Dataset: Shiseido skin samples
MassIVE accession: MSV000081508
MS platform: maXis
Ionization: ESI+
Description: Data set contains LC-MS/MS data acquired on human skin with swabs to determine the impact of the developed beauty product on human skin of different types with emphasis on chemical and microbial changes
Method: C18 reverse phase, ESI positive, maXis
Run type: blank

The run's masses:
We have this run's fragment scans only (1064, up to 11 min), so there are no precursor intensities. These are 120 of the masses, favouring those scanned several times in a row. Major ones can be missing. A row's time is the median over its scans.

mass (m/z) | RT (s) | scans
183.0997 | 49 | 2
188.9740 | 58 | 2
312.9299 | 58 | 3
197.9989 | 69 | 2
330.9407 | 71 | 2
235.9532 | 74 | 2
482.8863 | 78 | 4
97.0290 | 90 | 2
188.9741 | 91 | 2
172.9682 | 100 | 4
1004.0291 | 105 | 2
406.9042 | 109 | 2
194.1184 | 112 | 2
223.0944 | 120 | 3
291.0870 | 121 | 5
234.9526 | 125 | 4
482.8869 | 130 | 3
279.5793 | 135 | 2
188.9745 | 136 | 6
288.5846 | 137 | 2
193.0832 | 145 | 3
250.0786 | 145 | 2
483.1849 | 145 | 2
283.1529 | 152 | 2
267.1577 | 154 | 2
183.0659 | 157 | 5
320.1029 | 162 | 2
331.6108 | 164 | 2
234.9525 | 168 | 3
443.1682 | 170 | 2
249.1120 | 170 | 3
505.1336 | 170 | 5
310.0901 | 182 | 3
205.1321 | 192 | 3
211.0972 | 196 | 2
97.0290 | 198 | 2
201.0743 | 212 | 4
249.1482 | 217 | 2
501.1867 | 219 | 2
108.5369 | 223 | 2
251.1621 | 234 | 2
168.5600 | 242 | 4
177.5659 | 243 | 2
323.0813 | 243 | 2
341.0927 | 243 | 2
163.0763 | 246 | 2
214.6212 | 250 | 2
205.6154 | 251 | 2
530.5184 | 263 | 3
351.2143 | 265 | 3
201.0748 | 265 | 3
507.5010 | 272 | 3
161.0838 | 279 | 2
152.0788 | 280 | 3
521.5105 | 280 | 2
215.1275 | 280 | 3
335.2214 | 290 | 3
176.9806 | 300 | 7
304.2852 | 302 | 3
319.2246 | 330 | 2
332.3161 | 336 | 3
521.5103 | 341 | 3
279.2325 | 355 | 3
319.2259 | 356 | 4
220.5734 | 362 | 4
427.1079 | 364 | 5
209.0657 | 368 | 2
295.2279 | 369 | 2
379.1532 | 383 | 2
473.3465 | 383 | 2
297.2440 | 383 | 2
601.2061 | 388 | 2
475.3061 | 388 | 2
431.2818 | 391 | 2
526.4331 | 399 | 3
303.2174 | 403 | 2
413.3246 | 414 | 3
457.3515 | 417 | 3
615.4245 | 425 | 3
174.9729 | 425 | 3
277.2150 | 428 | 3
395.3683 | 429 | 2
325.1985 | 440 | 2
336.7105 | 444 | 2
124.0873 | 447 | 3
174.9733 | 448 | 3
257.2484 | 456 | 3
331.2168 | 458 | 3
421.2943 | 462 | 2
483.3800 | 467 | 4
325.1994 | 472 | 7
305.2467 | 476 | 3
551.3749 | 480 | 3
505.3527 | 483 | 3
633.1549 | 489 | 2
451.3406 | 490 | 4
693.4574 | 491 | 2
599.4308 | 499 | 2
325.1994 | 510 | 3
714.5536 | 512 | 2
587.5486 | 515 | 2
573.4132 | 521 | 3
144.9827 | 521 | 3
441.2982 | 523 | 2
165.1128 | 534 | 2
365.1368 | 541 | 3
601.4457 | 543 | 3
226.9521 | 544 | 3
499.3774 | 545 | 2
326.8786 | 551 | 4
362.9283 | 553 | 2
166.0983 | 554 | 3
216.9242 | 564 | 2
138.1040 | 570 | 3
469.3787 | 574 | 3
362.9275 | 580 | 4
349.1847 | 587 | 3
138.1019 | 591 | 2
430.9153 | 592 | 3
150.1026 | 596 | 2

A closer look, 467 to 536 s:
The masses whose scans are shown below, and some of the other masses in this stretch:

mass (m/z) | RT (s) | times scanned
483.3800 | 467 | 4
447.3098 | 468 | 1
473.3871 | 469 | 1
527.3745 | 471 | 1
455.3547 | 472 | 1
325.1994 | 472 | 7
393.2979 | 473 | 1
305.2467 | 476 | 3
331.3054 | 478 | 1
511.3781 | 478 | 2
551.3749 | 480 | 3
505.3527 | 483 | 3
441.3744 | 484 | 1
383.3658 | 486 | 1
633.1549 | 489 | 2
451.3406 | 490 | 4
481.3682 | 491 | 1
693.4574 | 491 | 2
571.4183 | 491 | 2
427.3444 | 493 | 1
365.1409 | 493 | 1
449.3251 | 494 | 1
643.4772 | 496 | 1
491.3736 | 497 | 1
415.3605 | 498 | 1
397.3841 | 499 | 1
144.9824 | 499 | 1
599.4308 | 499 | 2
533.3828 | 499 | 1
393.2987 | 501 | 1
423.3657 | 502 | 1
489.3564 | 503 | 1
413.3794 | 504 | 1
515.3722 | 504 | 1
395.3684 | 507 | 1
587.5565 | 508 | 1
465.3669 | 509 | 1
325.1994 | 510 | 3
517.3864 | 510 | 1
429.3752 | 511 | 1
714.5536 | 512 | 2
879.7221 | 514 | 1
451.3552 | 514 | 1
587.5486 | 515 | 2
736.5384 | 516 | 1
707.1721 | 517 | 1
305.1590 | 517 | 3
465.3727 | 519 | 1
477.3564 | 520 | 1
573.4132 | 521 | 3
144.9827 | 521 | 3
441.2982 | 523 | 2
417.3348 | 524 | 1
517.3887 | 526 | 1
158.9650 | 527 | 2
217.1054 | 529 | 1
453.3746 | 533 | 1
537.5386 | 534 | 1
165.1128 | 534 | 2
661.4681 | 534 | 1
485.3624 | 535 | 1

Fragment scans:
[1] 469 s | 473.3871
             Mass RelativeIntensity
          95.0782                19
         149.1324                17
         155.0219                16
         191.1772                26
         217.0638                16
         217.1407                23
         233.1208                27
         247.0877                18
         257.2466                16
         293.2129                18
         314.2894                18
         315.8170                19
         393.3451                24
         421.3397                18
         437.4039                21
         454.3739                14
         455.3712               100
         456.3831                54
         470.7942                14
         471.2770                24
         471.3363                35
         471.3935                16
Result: The ion is C27H53O6+. A better scan would help confirm this. Much of the strong signal is not assigned to this ion.

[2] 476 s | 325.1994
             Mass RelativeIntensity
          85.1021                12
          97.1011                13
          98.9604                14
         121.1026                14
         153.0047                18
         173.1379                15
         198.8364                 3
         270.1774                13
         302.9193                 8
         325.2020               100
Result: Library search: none. No formula scored well.

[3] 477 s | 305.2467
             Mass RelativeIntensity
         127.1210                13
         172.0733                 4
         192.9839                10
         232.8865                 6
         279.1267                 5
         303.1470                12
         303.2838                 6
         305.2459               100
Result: Best ion formula, uncertain: C18H34NaO2+. Another ion of the same compound would help confirm this.

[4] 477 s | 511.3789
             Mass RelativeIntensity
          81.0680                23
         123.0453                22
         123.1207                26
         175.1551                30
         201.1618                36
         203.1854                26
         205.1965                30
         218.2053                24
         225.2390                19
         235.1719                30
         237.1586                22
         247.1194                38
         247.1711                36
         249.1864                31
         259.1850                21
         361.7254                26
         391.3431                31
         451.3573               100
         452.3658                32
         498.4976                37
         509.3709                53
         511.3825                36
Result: Best ion formula, uncertain: C33H51O4+. Much of the strong signal is not assigned to this ion.

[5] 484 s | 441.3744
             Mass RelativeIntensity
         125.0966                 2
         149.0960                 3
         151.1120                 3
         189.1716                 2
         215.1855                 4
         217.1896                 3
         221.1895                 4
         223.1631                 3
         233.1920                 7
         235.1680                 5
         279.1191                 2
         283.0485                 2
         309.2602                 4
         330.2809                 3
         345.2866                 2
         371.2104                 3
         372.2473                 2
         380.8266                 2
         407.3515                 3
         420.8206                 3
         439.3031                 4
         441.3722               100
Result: Best ion formula, uncertain: C30H49O2+.

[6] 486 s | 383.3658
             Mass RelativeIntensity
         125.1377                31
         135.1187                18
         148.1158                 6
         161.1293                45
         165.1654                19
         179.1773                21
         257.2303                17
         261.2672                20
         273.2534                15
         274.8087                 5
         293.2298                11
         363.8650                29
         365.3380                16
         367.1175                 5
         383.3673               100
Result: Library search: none. No formula scored well.

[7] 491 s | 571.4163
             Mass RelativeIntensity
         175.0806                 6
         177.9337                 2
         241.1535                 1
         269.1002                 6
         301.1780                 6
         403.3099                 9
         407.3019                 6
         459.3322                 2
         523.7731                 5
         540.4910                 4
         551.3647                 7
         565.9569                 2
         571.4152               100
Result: Tentatively CCCCCCCCCCCCCCCCCC(=O)OCCOCCOCCOCCOCCOCCO or a related isomer (C30H60O8, [M+Na]+). Another ion of the same compound would help confirm this. Estimated probability 0.66.
Peak formulas, by exact mass:
  403.3099 C22H43O6+
  407.3019 C21H43O7+
  571.4152 C30H60NaO8+ precursor

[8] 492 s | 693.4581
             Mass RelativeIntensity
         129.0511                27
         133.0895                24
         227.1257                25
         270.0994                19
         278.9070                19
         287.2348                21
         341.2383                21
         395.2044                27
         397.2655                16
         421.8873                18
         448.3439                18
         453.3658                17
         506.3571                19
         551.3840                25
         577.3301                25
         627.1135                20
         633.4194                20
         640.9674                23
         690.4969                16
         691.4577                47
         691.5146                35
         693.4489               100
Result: Best ion formula, uncertain: C37H66NaO10+. Another ion of the same compound would help confirm this.

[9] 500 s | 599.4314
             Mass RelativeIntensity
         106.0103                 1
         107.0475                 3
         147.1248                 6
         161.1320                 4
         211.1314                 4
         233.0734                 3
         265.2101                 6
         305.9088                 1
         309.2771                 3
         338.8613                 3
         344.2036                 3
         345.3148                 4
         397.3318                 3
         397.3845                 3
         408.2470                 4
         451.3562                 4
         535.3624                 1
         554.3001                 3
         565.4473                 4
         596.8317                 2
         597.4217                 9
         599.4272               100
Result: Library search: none. No formula scored well. Neutral losses: H2S to 565.4473.

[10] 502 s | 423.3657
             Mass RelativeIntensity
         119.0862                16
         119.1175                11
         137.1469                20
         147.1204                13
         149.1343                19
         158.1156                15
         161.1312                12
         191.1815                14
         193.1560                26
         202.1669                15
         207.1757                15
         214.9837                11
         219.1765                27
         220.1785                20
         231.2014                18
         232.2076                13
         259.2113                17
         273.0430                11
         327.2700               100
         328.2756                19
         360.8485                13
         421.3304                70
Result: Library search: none. No formula scored well.

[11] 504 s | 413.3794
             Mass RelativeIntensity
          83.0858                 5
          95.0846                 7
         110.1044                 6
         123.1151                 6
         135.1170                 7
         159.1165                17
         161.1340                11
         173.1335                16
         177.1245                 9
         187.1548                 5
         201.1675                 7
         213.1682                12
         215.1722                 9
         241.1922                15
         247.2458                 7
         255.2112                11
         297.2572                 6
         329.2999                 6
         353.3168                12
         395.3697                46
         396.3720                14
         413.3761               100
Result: The ion is C29H49O+. Estimated probability 0.99. Class: Steroids and steroid derivatives.
Peak formulas, by exact mass:
  83.0858 C6H11+
  95.0846 C7H11+
  123.1151 C9H15+
  135.1170 C10H15+
  159.1165 C12H15+
  161.1340 C12H17+
  173.1335 C13H17+
  255.2112 C19H27+
  297.2572 C22H33+
  353.3168 C26H41+ loss of C3H8O
  395.3697 C29H47+ loss of H2O
  413.3761 C29H49O+ precursor

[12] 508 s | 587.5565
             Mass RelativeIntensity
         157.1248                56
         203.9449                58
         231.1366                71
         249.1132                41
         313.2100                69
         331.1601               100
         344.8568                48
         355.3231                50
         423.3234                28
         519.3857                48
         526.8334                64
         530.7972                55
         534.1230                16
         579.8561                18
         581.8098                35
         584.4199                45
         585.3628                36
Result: The ion is C36H72N2NaO2+. Another ion of the same compound would help confirm this.

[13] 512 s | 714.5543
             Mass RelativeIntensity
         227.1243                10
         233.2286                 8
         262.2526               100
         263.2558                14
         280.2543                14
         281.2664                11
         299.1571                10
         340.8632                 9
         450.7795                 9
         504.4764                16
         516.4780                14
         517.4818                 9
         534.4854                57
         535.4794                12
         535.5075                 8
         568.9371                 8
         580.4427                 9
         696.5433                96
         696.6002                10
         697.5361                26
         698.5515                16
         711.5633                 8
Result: Likely the lipid HexCer 34:2;O3 (C40H75NO9, [M+H]+). Estimated probability 0.74.
Peak formulas, by exact mass:
  233.2286 C17H29+
  262.2526 C18H32N+
  504.4764 C33H62NO2+
  516.4780 C34H62NO2+
  534.4854 C34H64NO3+
  535.5075 C35H67O3+
  580.4427 C30H62NO9+
  696.5433 C40H74NO8+ loss of H2O

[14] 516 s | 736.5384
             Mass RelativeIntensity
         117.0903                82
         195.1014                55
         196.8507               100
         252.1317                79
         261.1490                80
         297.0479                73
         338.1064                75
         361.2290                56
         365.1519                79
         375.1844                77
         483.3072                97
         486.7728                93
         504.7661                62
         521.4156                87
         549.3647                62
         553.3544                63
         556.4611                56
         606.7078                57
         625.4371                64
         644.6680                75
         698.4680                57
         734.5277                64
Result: Comes out with scan 13, and together they fit one molecule, C40H75NO9, as [M+H]+ there and [M+Na]+ here. So this ion is probably C40H75NNaO9+.

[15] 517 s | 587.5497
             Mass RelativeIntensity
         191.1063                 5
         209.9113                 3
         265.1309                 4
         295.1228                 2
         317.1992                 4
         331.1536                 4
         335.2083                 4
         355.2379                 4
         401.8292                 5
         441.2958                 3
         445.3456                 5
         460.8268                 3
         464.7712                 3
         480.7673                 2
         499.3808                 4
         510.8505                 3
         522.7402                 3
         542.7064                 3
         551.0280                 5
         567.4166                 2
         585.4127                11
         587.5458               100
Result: The ion is C36H72N2NaO2+. Another ion of the same compound would help confirm this.

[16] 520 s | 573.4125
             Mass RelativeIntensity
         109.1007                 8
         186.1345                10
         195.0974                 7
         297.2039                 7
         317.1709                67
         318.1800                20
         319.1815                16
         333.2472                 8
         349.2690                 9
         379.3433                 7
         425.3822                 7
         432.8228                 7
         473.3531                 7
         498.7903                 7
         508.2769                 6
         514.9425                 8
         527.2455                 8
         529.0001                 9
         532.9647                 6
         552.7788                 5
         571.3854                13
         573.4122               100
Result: Likely formula C33H58O6 ([M+Na]+, ion C33H58NaO6+). A better scan would help confirm this. Estimated probability 0.80.
Peak formulas, by exact mass:
  195.0974 C9H16NaO3+
  317.1709 C17H26NaO4+
  349.2690 C20H38NaO3+
  425.3822 C30H49O+
  573.4122 C33H58NaO6+ precursor

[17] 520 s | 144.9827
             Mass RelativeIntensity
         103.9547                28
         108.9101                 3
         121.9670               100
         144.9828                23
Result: Best ion formula, uncertain: C5H2N2NaS+. A better scan would help confirm this. Much of the strong signal is not assigned to this ion.

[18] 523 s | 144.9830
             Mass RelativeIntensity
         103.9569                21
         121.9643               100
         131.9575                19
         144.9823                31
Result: Best ion formula, uncertain: C5H2N2NaS+. A better scan would help confirm this. Much of the strong signal is not assigned to this ion.

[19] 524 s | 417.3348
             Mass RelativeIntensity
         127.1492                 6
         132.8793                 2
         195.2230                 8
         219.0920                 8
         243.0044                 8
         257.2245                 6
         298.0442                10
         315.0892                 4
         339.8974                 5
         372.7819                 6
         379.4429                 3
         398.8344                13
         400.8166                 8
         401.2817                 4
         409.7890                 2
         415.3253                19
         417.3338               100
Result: Best ion formula, uncertain: C27H45O3+. A better scan would help confirm this.

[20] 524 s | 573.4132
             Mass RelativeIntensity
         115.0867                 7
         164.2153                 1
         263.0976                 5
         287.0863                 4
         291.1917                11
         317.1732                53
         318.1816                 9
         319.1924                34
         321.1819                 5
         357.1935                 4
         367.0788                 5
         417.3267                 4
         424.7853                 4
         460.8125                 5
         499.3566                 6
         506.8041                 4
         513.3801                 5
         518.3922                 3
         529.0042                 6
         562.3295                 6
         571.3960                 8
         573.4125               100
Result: Likely formula C33H58O6 ([M+Na]+, ion C33H58NaO6+). A better scan would help confirm this. Estimated probability 0.84.
Peak formulas, by exact mass:
  291.1917 C16H28NaO3+
  317.1732 C17H26NaO4+
  319.1924 C19H27O4+
  573.4125 C33H58NaO6+ precursor

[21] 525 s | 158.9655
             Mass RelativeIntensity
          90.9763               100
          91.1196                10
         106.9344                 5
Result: Likely salt cluster ion. A better scan would help confirm this. Estimated probability 0.95.

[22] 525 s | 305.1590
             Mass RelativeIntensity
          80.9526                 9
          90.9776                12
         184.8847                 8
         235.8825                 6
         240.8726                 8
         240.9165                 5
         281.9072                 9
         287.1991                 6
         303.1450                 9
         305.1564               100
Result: Best ion formula, uncertain: C12H26NaO7+. Another ion of the same compound would help confirm this.

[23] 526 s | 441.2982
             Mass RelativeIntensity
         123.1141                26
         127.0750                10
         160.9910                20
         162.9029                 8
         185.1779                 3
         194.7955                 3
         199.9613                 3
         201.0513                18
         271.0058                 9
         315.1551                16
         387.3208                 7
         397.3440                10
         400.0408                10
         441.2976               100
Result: Best ion formula, uncertain: C26H42NaO4+. Another ion of the same compound would help confirm this.

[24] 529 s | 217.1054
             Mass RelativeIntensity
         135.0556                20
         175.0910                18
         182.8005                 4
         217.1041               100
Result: Likely inorganic or metal-containing ion. A better scan would help confirm this. Estimated probability 0.77.

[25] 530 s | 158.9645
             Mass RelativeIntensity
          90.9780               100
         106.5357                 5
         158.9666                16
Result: Likely salt cluster ion. A better scan would help confirm this. Estimated probability 0.92.

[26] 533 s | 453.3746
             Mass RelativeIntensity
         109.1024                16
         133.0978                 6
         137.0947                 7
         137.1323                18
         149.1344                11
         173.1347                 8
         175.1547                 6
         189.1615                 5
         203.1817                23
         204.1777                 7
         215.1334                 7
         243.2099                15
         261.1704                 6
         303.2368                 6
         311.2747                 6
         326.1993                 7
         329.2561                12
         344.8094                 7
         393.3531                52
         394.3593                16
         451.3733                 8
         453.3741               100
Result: Best ion formula, uncertain: C31H49O2+. Estimated probability 0.83.
Peak formulas, by exact mass:
  109.1024 C8H13+
  137.0947 C9H13O+
  137.1323 C10H17+
  149.1344 C11H17+
  173.1347 C13H17+
  203.1817 C15H23+
  243.2099 C18H27+
  311.2747 C23H35+
  393.3531 C29H45+ loss of C2H4O2
  453.3741 C31H49O2+ precursor

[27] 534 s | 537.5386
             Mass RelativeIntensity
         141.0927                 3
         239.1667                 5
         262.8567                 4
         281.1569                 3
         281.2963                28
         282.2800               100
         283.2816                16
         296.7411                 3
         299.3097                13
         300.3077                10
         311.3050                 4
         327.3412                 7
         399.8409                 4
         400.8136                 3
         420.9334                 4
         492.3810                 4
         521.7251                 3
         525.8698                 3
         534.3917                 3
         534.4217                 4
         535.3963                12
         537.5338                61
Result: Tentatively N-[2-(hexadecanoylamino)ethyl]hexadecanamide, CCCCCCCCCCCCCCCC(=O)NCCNC(=O)CCCCCCCCCCCCCCC or a related isomer (C34H68N2O2, [M+H]+). A better scan would help confirm this. Estimated probability 0.53.
Peak formulas, by exact mass:
  281.2963 C18H37N2+
  282.2800 C18H36NO+
  311.3050 C19H39N2O+
  327.3412 C20H43N2O+
  537.5338 C34H69N2O2+ precursor

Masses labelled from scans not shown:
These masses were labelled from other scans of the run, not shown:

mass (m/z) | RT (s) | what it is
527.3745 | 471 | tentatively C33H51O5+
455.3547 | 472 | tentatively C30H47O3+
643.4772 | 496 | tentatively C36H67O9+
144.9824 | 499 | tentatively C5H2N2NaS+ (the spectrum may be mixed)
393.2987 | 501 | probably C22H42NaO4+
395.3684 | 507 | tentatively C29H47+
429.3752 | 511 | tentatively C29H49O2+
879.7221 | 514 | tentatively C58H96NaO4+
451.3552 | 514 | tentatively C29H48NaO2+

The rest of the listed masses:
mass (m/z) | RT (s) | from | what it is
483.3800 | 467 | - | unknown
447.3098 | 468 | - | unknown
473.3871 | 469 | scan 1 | probably C27H53O6+ (the spectrum may be mixed)
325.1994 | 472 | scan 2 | unknown
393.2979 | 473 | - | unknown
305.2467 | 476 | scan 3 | tentatively C18H34NaO2+
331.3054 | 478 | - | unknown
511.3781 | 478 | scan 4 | tentatively C33H51O4+ (the spectrum may be mixed)
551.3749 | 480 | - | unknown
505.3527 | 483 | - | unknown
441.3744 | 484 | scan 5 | tentatively C30H49O2+
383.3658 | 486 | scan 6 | unknown
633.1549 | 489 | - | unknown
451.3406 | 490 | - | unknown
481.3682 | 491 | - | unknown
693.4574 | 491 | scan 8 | tentatively C37H66NaO10+
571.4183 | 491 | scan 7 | tentatively CCCCCCCCCCCCCCCCCC(=O)OCCOCCOCCOCCOCCOCCO or an isomer, C30H60O8 [M+Na]+, usually a lab contaminant
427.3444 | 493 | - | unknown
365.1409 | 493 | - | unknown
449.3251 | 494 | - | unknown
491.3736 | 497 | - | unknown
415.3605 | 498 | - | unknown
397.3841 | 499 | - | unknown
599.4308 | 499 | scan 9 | unknown
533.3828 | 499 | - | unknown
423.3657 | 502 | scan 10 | unknown
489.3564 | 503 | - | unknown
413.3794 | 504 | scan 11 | C29H49O+
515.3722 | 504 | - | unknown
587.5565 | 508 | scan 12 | probably C36H72N2NaO2+
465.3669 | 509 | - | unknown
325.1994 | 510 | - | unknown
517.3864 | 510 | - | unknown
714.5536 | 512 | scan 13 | likely HexCer 34:2;O3, C40H75NO9 [M+H]+
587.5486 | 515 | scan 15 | probably C36H72N2NaO2+
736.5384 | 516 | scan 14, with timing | probably [M+Na]+ of the molecule that gives 714.5536 (likely HexCer 34:2;O3)
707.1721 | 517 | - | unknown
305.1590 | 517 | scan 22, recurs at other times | tentatively C12H26NaO7+ (perhaps background, or a peak's tail)
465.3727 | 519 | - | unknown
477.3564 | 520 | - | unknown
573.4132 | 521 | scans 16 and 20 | probably C33H58O6 [M+Na]+
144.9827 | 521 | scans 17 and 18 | tentatively C5H2N2NaS+ (the spectrum may be mixed)
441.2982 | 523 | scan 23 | tentatively C26H42NaO4+
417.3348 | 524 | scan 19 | tentatively C27H45O3+
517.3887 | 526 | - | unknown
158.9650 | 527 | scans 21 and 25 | probably a salt cluster ion
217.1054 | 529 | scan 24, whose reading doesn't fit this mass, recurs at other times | unknown (perhaps background, or a peak's tail)
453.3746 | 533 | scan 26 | tentatively C31H49O2+
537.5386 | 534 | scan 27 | tentatively N-[2-(hexadecanoylamino)ethyl]hexadecanamide or an isomer, C34H68N2O2 [M+H]+, usually a lab contaminant
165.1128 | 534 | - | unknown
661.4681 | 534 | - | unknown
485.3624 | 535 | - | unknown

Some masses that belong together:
- At 512 s, 2 masses probably come from one molecule, likely HexCer 34:2;O3 (C40H75NO9): 714.5536 [M+H]+ and 736.5384 [M+Na]+.